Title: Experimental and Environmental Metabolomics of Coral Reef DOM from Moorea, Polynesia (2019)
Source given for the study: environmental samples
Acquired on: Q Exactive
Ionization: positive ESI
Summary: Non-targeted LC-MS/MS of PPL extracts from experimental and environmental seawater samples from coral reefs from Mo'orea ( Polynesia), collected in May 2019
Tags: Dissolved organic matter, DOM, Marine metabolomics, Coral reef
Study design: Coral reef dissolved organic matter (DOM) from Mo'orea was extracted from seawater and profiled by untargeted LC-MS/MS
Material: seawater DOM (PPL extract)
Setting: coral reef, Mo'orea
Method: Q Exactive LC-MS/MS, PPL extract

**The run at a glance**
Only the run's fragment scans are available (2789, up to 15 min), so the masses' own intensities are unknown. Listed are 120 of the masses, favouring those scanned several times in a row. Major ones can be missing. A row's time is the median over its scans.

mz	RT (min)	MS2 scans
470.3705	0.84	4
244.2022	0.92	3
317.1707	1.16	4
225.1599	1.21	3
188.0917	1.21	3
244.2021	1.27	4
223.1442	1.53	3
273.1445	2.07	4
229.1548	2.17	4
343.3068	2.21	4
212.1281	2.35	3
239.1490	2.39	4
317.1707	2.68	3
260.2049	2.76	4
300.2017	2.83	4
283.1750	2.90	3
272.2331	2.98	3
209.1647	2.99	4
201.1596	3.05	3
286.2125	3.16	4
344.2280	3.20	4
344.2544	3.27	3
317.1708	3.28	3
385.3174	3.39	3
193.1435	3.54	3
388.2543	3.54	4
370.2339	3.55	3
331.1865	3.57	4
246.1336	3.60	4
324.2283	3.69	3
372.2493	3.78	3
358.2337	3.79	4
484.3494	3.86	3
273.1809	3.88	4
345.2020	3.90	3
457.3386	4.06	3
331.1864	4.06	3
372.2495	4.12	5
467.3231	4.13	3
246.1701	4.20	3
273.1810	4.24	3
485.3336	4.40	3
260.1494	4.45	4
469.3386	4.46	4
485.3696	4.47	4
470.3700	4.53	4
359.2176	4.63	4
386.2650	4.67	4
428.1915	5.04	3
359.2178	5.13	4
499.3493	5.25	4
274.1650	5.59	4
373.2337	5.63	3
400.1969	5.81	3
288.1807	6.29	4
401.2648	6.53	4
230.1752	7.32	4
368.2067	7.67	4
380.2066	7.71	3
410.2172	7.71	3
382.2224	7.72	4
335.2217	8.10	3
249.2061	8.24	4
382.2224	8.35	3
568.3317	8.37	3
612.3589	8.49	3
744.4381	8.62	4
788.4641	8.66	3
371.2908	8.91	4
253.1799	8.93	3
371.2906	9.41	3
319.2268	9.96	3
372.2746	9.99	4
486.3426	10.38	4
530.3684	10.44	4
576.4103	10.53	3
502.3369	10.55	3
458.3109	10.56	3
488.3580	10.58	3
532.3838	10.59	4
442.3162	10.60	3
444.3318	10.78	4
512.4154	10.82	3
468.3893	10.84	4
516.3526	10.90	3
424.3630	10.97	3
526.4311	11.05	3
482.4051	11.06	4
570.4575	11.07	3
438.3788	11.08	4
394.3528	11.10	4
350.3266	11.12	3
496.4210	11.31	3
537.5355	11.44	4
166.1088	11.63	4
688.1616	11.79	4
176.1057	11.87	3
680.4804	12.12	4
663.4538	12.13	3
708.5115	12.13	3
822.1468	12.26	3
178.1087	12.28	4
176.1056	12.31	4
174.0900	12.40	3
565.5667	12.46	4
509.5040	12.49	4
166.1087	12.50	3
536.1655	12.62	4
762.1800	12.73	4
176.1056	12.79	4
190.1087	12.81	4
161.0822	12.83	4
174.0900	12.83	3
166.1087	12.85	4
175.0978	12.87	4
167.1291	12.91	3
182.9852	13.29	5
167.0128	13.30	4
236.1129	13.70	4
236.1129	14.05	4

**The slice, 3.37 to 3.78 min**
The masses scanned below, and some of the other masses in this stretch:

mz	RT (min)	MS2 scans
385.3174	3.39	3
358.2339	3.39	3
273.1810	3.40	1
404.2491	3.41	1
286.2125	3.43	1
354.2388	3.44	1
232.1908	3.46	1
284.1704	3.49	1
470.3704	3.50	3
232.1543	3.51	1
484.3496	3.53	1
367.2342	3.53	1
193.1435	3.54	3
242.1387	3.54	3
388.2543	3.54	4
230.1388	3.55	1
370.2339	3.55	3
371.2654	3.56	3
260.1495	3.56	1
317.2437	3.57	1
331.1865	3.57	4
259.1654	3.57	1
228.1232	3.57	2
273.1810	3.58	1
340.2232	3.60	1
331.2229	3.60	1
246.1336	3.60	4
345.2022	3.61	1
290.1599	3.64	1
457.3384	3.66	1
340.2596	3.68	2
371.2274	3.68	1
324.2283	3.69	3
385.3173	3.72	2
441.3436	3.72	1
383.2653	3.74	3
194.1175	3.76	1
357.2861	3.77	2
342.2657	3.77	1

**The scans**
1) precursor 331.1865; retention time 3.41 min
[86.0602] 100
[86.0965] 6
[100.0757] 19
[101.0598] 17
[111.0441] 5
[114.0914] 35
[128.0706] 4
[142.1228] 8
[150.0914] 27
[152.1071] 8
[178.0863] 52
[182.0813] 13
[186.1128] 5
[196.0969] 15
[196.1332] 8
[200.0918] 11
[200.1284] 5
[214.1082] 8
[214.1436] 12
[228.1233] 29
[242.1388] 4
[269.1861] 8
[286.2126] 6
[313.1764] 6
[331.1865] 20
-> Ion C15H27N2O6+, likely [M+H]+ of C15H26N2O6; structure open. Estimated probability 0.96. Likely class: Carboxylic acids and derivatives.
Candidates for C15H26N2O6 [M+H]+, with the chance of each: O=C(O)CCCNC(=O)CCCCCC(=O)NCCCC(=O)O: 10%; other: 90%
Peak formulas, by exact mass: 331.1865 C15H27N2O6+ precursor; 313.1764 C15H25N2O5+ loss of H2O; 269.1861 C14H25N2O3+ loss of CH2O3; 242.1388 C12H20NO4+ loss of C3H7NO2; 228.1233 C11H18NO4+; 214.1436 C11H20NO3+; 214.1082 C10H16NO4+; 200.1284 C10H18NO3+; 200.0918 C9H14NO4+; 196.1332 C11H18NO2+; 196.0969 C10H14NO3+; 186.1128 C9H16NO3+; 182.0813 C9H12NO3+; 178.0863 C10H12NO2+; 152.1071 C9H14NO+; 150.0914 C9H12NO+; 142.1228 C8H16NO+; 128.0706 C6H10NO2+; 114.0914 C6H12NO+; 111.0441 C6H7O2+; 101.0598 C5H9O2+; 100.0757 C5H10NO+; 86.0965 C5H12N+; 86.0602 C4H8NO+

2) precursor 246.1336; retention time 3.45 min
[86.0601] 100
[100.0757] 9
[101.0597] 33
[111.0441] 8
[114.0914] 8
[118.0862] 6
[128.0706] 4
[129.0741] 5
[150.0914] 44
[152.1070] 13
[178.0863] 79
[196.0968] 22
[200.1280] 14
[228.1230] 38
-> Ion C11H20NO5+, likely [M+H]+ of C11H19NO5; structure open. Estimated probability 0.98. Likely class: Carboxylic acids and derivatives.
Candidates for C11H19NO5 [M+H]+, with the chance of each: 6-[(4-methoxy-4-oxobutyl)amino]-6-oxohexanoic acid, COC(=O)CCCNC(=O)CCCCC(=O)O: 17%; other: 83%
Peak formulas, by exact mass: 228.1230 C11H18NO4+ loss of H2O; 200.1280 C10H18NO3+ loss of CH2O2; 196.0968 C10H14NO3+; 178.0863 C10H12NO2+; 152.1070 C9H14NO+ loss of C2H6O4; 150.0914 C9H12NO+; 128.0706 C6H10NO2+; 118.0862 C5H12NO2+; 114.0914 C6H12NO+; 111.0441 C6H7O2+; 101.0597 C5H9O2+; 100.0757 C5H10NO+; 86.0601 C4H8NO+

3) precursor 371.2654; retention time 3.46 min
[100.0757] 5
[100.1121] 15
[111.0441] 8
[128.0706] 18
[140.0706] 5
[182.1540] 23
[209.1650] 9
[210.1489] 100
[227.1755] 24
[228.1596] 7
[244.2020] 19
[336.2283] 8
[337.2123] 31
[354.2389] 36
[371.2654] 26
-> Ion formula C18H35N4O4+; adduct and structure open. Estimated probability 1.00.
Peak formulas, by exact mass: 371.2654 C18H35N4O4+ precursor; 354.2389 C18H32N3O4+ loss of NH3; 336.2283 C18H30N3O3+ loss of H2O + NH3; 244.2020 C12H26N3O2+; 228.1596 C12H22NO3+; 227.1755 C12H23N2O2+; 210.1489 C12H20NO2+; 209.1650 C12H21N2O+; 182.1540 C11H20NO+; 140.0706 C7H10NO2+; 128.0706 C6H10NO2+; 111.0441 C6H7O2+; 100.1121 C6H14N+; 100.0757 C5H10NO+

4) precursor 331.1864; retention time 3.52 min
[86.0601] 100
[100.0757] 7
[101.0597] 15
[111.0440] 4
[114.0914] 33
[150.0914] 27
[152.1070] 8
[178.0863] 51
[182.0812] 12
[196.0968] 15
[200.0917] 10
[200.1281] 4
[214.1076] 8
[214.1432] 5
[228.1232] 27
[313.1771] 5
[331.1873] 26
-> Ion C15H27N2O6+, likely [M+H]+ of C15H26N2O6; structure open. Estimated probability 0.98. Likely class: Carboxylic acids and derivatives.
Candidates for C15H26N2O6 [M+H]+, with the chance of each: O=C(O)CCCNC(=O)CCCCCC(=O)NCCCC(=O)O: 10%; other: 90%
Peak formulas, by exact mass: 331.1873 C15H27N2O6+ precursor; 228.1232 C11H18NO4+; 214.1432 C11H20NO3+; 214.1076 C10H16NO4+; 200.1281 C10H18NO3+; 200.0917 C9H14NO4+; 196.0968 C10H14NO3+; 182.0812 C9H12NO3+; 178.0863 C10H12NO2+; 152.1070 C9H14NO+; 150.0914 C9H12NO+; 114.0914 C6H12NO+; 111.0440 C6H7O2+; 101.0597 C5H9O2+; 100.0757 C5H10NO+; 86.0601 C4H8NO+

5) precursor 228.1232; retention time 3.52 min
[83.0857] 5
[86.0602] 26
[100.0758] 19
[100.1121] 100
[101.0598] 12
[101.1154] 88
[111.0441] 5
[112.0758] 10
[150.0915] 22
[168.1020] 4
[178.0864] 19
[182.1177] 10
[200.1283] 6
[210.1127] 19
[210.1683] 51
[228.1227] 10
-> Elutes with scan 2, and together they fit one molecule, C11H19NO5, as [M+H]+ there and [M+H-H2O]+ here. The ion is then C11H18NO4+.
Peak formulas, by exact mass: 228.1227 C11H18NO4+ precursor; 210.1127 C11H16NO3+ loss of H2O; 200.1283 C10H18NO3+ loss of CO; 182.1177 C10H16NO2+ loss of CH2O2; 178.0864 C10H12NO2+; 168.1020 C9H14NO2+ loss of C2H4O2; 150.0915 C9H12NO+ loss of C2H6O3; 112.0758 C6H10NO+; 111.0441 C6H7O2+; 101.0598 C5H9O2+; 100.1121 C6H14N+; 100.0758 C5H10NO+; 86.0602 C4H8NO+; 83.0857 C6H11+

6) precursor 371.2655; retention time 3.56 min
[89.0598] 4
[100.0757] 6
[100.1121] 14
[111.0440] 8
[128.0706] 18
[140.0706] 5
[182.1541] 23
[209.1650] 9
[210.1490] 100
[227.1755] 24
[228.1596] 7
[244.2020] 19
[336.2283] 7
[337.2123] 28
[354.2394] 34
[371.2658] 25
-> Likely N'-[6-[(6-amino-6-oxohexanoyl)amino]hexyl]hexanediamide, NC(=O)CCCCC(=O)NCCCCCCNC(=O)CCCCC(N)=O (C18H34N4O4, [M+H]+). Estimated probability 0.76.
Candidates for C18H34N4O4 [M+H]+, with the chance of each: N'-[6-[(6-amino-6-oxohexanoyl)amino]hexyl]hexanediamide, NC(=O)CCCCC(=O)NCCCCCCNC(=O)CCCCC(N)=O: 76%; other: 24%
Peak formulas, by exact mass: 371.2658 C18H35N4O4+ precursor; 354.2394 C18H32N3O4+ loss of NH3; 336.2283 C18H30N3O3+ loss of H2O + NH3; 244.2020 C12H26N3O2+ (*NCCCCCCNC(=O)CCCCC(N)=O); 228.1596 C12H22NO3+; 227.1755 C12H23N2O2+ (*CCCCCCNC(=O)CCCCC(N)=O); 210.1490 C12H20NO2+; 209.1650 C12H21N2O+; 182.1541 C11H20NO+; 140.0706 C7H10NO2+; 128.0706 C6H10NO2+ (*C(=O)CCCCC(N)=O); 111.0440 C6H7O2+; 100.1121 C6H14N+; 100.0757 C5H10NO+ (*CCCCC(N)=O)

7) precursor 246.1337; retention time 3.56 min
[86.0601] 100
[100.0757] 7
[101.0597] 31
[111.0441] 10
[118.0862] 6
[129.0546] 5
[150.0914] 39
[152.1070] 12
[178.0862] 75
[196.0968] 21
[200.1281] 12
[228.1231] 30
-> Ion C11H20NO5+, likely [M+H]+ of C11H19NO5; structure open. Estimated probability 0.99. Likely class: Carboxylic acids and derivatives.
Candidates for C11H19NO5 [M+H]+, with the chance of each: 6-[(4-methoxy-4-oxobutyl)amino]-6-oxohexanoic acid, COC(=O)CCCNC(=O)CCCCC(=O)O: 17%; other: 83%
Peak formulas, by exact mass: 228.1231 C11H18NO4+ loss of H2O; 200.1281 C10H18NO3+ loss of CH2O2; 196.0968 C10H14NO3+; 178.0862 C10H12NO2+; 152.1070 C9H14NO+ loss of C2H6O4; 150.0914 C9H12NO+; 129.0546 C6H9O3+; 118.0862 C5H12NO2+; 111.0441 C6H7O2+; 101.0597 C5H9O2+; 100.0757 C5H10NO+; 86.0601 C4H8NO+

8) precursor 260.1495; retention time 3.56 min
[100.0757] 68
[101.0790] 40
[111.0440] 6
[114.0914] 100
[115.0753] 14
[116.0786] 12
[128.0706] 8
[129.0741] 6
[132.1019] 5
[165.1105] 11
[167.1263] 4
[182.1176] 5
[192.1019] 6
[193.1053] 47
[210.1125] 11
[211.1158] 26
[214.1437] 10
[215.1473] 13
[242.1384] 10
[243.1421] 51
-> Ion C12H22NO5+, likely [M+H]+ of C12H21NO5; structure open.

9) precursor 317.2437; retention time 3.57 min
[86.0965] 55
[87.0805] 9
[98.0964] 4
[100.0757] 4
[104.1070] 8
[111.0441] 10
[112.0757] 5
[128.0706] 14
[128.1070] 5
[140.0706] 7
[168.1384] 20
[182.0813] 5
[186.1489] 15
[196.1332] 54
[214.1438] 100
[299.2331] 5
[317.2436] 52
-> Ion C16H33N2O4+, likely [M+H]+ of C16H32N2O4; structure open. Estimated probability 0.90. Likely class: Fatty Acyls.
Candidates for C16H32N2O4 [M+H]+, with the chance of each: O=C(CCCCC(=O)NCCCCCO)NCCCCCO (in silico): 15%; other: 85%
Peak formulas, by exact mass: 317.2436 C16H33N2O4+ precursor; 299.2331 C16H31N2O3+ loss of H2O; 214.1438 C11H20NO3+; 186.1489 C10H20NO2+; 168.1384 C10H18NO+; 140.0706 C7H10NO2+; 128.1070 C7H14NO+; 128.0706 C6H10NO2+; 112.0757 C6H10NO+; 111.0441 C6H7O2+; 104.1070 C5H14NO+; 100.0757 C5H10NO+; 98.0964 C6H12N+; 87.0805 C5H11O+; 86.0965 C5H12N+

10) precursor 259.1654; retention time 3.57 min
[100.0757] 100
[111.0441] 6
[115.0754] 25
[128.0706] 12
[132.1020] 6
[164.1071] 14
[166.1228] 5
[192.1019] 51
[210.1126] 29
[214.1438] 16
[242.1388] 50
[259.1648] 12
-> Ion C12H23N2O4+, likely [M+H]+ of C12H22N2O4; structure open. Estimated probability 0.81.
Peak formulas, by exact mass: 259.1648 C12H23N2O4+ precursor; 242.1388 C12H20NO4+ loss of NH3; 214.1438 C11H20NO3+ loss of CH3NO; 210.1126 C11H16NO3+; 192.1019 C11H14NO2+; 166.1228 C10H16NO+ loss of C2H7NO3; 164.1071 C10H14NO+; 132.1020 C6H14NO2+; 128.0706 C6H10NO2+; 115.0754 C6H11O2+; 111.0441 C6H7O2+; 100.0757 C5H10NO+

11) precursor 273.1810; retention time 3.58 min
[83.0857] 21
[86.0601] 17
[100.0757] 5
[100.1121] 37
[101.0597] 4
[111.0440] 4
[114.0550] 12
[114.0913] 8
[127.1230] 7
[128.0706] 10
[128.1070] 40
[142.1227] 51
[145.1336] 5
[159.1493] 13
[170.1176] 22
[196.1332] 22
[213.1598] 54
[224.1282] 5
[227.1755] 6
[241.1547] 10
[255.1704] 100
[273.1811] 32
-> Ion C13H25N2O4+, likely [M+H]+ of C13H24N2O4; structure open. Estimated probability 0.99.
Candidates for C13H24N2O4 [M+H]+, with the chance of each: CC(=O)NCCCCCCNC(=O)CCCC(=O)O (in silico): 10%; other: 90%
Peak formulas, by exact mass: 273.1811 C13H25N2O4+ precursor; 255.1704 C13H23N2O3+ loss of H2O; 241.1547 C12H21N2O3+ loss of CH4O; 227.1755 C12H23N2O2+ loss of CH2O2; 224.1282 C12H18NO3+; 213.1598 C11H21N2O2+ loss of C2H4O2; 196.1332 C11H18NO2+ loss of C2H7NO2; 170.1176 C9H16NO2+; 159.1493 C8H19N2O+; 145.1336 C7H17N2O+; 142.1227 C8H16NO+; 128.1070 C7H14NO+; 128.0706 C6H10NO2+; 127.1230 C7H15N2+; 114.0913 C6H12NO+; 114.0550 C5H8NO2+; 111.0440 C6H7O2+; 101.0597 C5H9O2+; 100.1121 C6H14N+; 100.0757 C5H10NO+; 86.0601 C4H8NO+; 83.0857 C6H11+

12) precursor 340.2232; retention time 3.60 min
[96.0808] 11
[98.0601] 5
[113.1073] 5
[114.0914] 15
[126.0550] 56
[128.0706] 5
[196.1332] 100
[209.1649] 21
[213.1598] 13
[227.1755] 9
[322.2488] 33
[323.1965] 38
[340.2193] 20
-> Ion formula C17H30N3O4+; adduct and structure open. Estimated probability 0.91.
Peak formulas, by exact mass: 340.2193 C17H30N3O4+ precursor; 323.1965 C17H27N2O4+ loss of NH3; 227.1755 C12H23N2O2+; 213.1598 C11H21N2O2+; 209.1649 C12H21N2O+; 196.1332 C11H18NO2+; 128.0706 C6H10NO2+; 126.0550 C6H8NO2+; 114.0914 C6H12NO+; 113.1073 C6H13N2+; 98.0601 C5H8NO+; 96.0808 C6H10N+

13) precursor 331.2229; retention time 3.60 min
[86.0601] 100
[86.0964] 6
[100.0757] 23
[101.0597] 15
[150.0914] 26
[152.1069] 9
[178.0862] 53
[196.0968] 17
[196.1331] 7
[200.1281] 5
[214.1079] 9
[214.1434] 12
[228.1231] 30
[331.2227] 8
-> Ion C16H31N2O5+, likely [M+H]+ of C16H30N2O5; structure open. Estimated probability 0.82.
Peak formulas, by exact mass: 331.2227 C16H31N2O5+ precursor; 228.1231 C11H18NO4+; 214.1434 C11H20NO3+; 214.1079 C10H16NO4+; 200.1281 C10H18NO3+; 196.1331 C11H18NO2+; 178.0862 C10H12NO2+; 152.1069 C9H14NO+; 150.0914 C9H12NO+; 101.0597 C5H9O2+; 100.0757 C5H10NO+; 86.0964 C5H12N+; 86.0601 C4H8NO+

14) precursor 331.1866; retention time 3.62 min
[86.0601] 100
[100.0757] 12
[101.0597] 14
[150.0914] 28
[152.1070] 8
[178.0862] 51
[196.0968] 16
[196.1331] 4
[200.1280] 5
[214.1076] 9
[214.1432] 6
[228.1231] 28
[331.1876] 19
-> Ion C15H27N2O6+, likely [M+H]+ of C15H26N2O6; structure open. Estimated probability 0.99. Likely class: Carboxylic acids and derivatives.
Candidates for C15H26N2O6 [M+H]+, with the chance of each: O=C(O)CCCNC(=O)CCCCCC(=O)NCCCC(=O)O: 10%; other: 90%
Peak formulas, by exact mass: 331.1876 C15H27N2O6+ precursor; 228.1231 C11H18NO4+; 214.1432 C11H20NO3+; 214.1076 C10H16NO4+; 200.1280 C10H18NO3+; 196.1331 C11H18NO2+; 196.0968 C10H14NO3+; 178.0862 C10H12NO2+; 152.1070 C9H14NO+; 150.0914 C9H12NO+; 101.0597 C5H9O2+; 100.0757 C5H10NO+; 86.0601 C4H8NO+

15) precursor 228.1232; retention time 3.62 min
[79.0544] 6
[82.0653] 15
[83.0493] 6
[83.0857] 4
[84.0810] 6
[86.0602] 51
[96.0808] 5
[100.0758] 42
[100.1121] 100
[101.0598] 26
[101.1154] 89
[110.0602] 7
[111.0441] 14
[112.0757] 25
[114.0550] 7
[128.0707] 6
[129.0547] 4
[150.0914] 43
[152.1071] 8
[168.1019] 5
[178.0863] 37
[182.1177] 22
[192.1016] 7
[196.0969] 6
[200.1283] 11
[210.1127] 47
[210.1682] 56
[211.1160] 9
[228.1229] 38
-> Elutes with scan 2, and together they fit one molecule, C11H19NO5, as [M+H]+ there and [M+H-H2O]+ here. The ion is then C11H18NO4+.
Peak formulas, by exact mass: 228.1229 C11H18NO4+ precursor; 210.1127 C11H16NO3+ loss of H2O; 200.1283 C10H18NO3+ loss of CO; 196.0969 C10H14NO3+ loss of CH4O; 192.1016 C11H14NO2+ loss of 2 H2O; 182.1177 C10H16NO2+ loss of CH2O2; 178.0863 C10H12NO2+; 168.1019 C9H14NO2+ loss of C2H4O2; 152.1071 C9H14NO+ loss of C2H4O3; 150.0914 C9H12NO+ loss of C2H6O3; 129.0547 C6H9O3+ loss of C5H9NO; 128.0707 C6H10NO2+; 114.0550 C5H8NO2+; 112.0757 C6H10NO+; 111.0441 C6H7O2+; 110.0602 C6H8NO+; 101.0598 C5H9O2+; 100.1121 C6H14N+; 100.0758 C5H10NO+; 96.0808 C6H10N+; 86.0602 C4H8NO+; 84.0810 C5H10N+; 83.0857 C6H11+; 83.0493 C5H7O+; 82.0653 C5H8N+; 79.0544 C6H7+

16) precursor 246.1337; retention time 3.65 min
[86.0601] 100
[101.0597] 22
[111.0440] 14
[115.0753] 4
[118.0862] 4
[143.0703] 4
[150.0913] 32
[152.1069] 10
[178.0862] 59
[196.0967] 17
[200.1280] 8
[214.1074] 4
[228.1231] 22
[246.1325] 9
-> Ion C11H20NO5+, likely [M+H]+ of C11H19NO5; structure open. Estimated probability 0.99. Likely class: Carboxylic acids and derivatives.
Candidates for C11H19NO5 [M+H]+, with the chance of each: 6-[(4-methoxy-4-oxobutyl)amino]-6-oxohexanoic acid, COC(=O)CCCNC(=O)CCCCC(=O)O: 17%; other: 83%
Peak formulas, by exact mass: 246.1325 C11H20NO5+ precursor; 228.1231 C11H18NO4+ loss of H2O; 214.1074 C10H16NO4+ loss of CH4O; 200.1280 C10H18NO3+ loss of CH2O2; 196.0967 C10H14NO3+; 178.0862 C10H12NO2+; 152.1069 C9H14NO+ loss of C2H6O4; 150.0913 C9H12NO+; 143.0703 C7H11O3+; 118.0862 C5H12NO2+; 115.0753 C6H11O2+; 111.0440 C6H7O2+; 101.0597 C5H9O2+; 86.0601 C4H8NO+

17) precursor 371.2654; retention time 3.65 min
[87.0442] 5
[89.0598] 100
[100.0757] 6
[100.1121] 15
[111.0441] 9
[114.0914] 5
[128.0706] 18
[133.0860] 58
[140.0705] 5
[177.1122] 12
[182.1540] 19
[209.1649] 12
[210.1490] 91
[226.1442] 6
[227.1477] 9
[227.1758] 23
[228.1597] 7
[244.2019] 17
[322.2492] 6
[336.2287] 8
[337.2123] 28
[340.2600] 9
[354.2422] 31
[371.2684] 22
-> Ion C18H35N4O4+, likely [M+H]+ of C18H34N4O4; structure open. Estimated probability 0.82.
Candidates for C18H34N4O4 [M+H]+, with the chance of each: N'-[6-[(6-amino-6-oxohexanoyl)amino]hexyl]hexanediamide, NC(=O)CCCCC(=O)NCCCCCCNC(=O)CCCCC(N)=O: 49%; other: 51%
Peak formulas, by exact mass: 371.2684 C18H35N4O4+ precursor; 336.2287 C18H30N3O3+ loss of H2O + NH3; 244.2019 C12H26N3O2+; 228.1597 C12H22NO3+; 227.1758 C12H23N2O2+; 226.1442 C12H20NO3+; 210.1490 C12H20NO2+; 209.1649 C12H21N2O+; 182.1540 C11H20NO+; 140.0705 C7H10NO2+; 128.0706 C6H10NO2+; 114.0914 C6H12NO+; 111.0441 C6H7O2+; 100.1121 C6H14N+; 100.0757 C5H10NO+; 87.0442 C4H7O2+

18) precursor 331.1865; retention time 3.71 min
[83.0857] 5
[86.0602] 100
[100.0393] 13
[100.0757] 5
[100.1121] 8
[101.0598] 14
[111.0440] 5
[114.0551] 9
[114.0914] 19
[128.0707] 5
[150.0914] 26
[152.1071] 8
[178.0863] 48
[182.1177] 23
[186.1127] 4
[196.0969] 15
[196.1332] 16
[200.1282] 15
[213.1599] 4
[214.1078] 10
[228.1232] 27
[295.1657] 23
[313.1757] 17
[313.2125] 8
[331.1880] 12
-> Ion C15H27N2O6+, likely [M+H]+ of C15H26N2O6; structure open. Estimated probability 0.95. Likely class: Carboxylic acids and derivatives.
Peak formulas, by exact mass: 331.1880 C15H27N2O6+ precursor; 313.1757 C15H25N2O5+ loss of H2O; 295.1657 C15H23N2O4+ loss of 2 H2O; 228.1232 C11H18NO4+; 214.1078 C10H16NO4+; 213.1599 C11H21N2O2+; 200.1282 C10H18NO3+; 196.1332 C11H18NO2+; 196.0969 C10H14NO3+; 186.1127 C9H16NO3+; 182.1177 C10H16NO2+; 178.0863 C10H12NO2+; 152.1071 C9H14NO+; 150.0914 C9H12NO+; 128.0707 C6H10NO2+; 114.0914 C6H12NO+; 114.0551 C5H8NO2+; 111.0440 C6H7O2+; 101.0598 C5H9O2+; 100.1121 C6H14N+; 100.0757 C5H10NO+; 100.0393 C4H6NO2+; 86.0602 C4H8NO+; 83.0857 C6H11+

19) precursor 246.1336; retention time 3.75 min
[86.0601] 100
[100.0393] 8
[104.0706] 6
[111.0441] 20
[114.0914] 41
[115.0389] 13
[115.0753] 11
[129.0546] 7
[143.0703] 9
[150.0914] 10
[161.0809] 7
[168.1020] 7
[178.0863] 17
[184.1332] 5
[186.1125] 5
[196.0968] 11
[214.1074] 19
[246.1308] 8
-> Ion C11H20NO5+, likely [M+H]+ of C11H19NO5; structure open. Estimated probability 0.98. Likely class: Carboxylic acids and derivatives.
Candidates for C11H19NO5 [M+H]+, with the chance of each: O=C(O)CCCCCC(=O)NCCCC(=O)O (in silico): 20%; other: 80%
Peak formulas, by exact mass: 246.1308 C11H20NO5+ precursor; 214.1074 C10H16NO4+ loss of CH4O; 196.0968 C10H14NO3+; 186.1125 C9H16NO3+ loss of C2H4O2; 184.1332 C10H18NO2+ loss of CH2O3; 178.0863 C10H12NO2+; 168.1020 C9H14NO2+ loss of C2H6O3; 161.0809 C7H13O4+ loss of C4H7NO; 150.0914 C9H12NO+; 143.0703 C7H11O3+; 129.0546 C6H9O3+; 115.0753 C6H11O2+; 115.0389 C5H7O3+; 114.0914 C6H12NO+; 111.0441 C6H7O2+; 104.0706 C4H10NO2+; 100.0393 C4H6NO2+; 86.0601 C4H8NO+

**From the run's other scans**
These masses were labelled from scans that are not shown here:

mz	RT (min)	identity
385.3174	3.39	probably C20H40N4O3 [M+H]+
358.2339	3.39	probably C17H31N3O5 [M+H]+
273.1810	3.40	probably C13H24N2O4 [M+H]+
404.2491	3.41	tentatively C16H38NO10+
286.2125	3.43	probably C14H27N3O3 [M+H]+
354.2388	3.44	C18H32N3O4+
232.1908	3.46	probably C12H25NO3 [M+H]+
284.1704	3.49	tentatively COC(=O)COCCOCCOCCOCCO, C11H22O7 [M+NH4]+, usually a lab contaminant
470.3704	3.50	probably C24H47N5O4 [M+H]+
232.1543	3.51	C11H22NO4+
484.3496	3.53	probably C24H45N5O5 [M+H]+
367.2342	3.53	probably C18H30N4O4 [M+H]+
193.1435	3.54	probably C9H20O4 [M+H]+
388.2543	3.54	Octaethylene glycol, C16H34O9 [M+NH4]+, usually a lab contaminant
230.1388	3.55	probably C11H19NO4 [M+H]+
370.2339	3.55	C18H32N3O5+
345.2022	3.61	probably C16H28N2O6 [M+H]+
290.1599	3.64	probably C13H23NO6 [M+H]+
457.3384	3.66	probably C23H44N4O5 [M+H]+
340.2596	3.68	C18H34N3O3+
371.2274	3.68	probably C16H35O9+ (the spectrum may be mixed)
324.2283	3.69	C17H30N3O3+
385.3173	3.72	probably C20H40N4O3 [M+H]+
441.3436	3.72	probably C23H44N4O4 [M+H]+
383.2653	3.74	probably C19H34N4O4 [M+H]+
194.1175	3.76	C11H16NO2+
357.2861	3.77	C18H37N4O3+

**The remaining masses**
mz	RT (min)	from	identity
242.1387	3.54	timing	probably [M+H-H2O]+ of the molecule that gives 260.1495 (C12H21NO5)
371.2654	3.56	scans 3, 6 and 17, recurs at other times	likely N'-[6-[(6-amino-6-oxohexanoyl)amino]hexyl]hexanediamide, C18H34N4O4 [M+H]+, usually a lab contaminant (perhaps background, or a peak's tail)
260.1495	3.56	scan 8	probably C12H21NO5 [M+H]+
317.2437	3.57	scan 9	probably C16H32N2O4 [M+H]+
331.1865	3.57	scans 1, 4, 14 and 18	probably C15H26N2O6 [M+H]+
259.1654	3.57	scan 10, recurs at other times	probably C12H22N2O4 [M+H]+ (perhaps background, or a peak's tail)
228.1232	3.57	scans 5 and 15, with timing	probably [M+H-H2O]+ of the molecule that gives 246.1336 (C11H19NO5)
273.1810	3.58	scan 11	probably C13H24N2O4 [M+H]+
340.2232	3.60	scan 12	C17H30N3O4+
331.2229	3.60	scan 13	probably C16H30N2O5 [M+H]+
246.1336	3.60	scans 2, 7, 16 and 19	probably C11H19NO5 [M+H]+
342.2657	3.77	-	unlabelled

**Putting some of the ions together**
- At 3.56 min, 2 masses probably come from one molecule, C12H21NO5: 260.1495 [M+H]+ and 242.1387 [M+H-H2O]+.
- At 3.60 min, 2 masses probably come from one molecule, C11H19NO5: 246.1336 [M+H]+ and 228.1232 [M+H-H2O]+.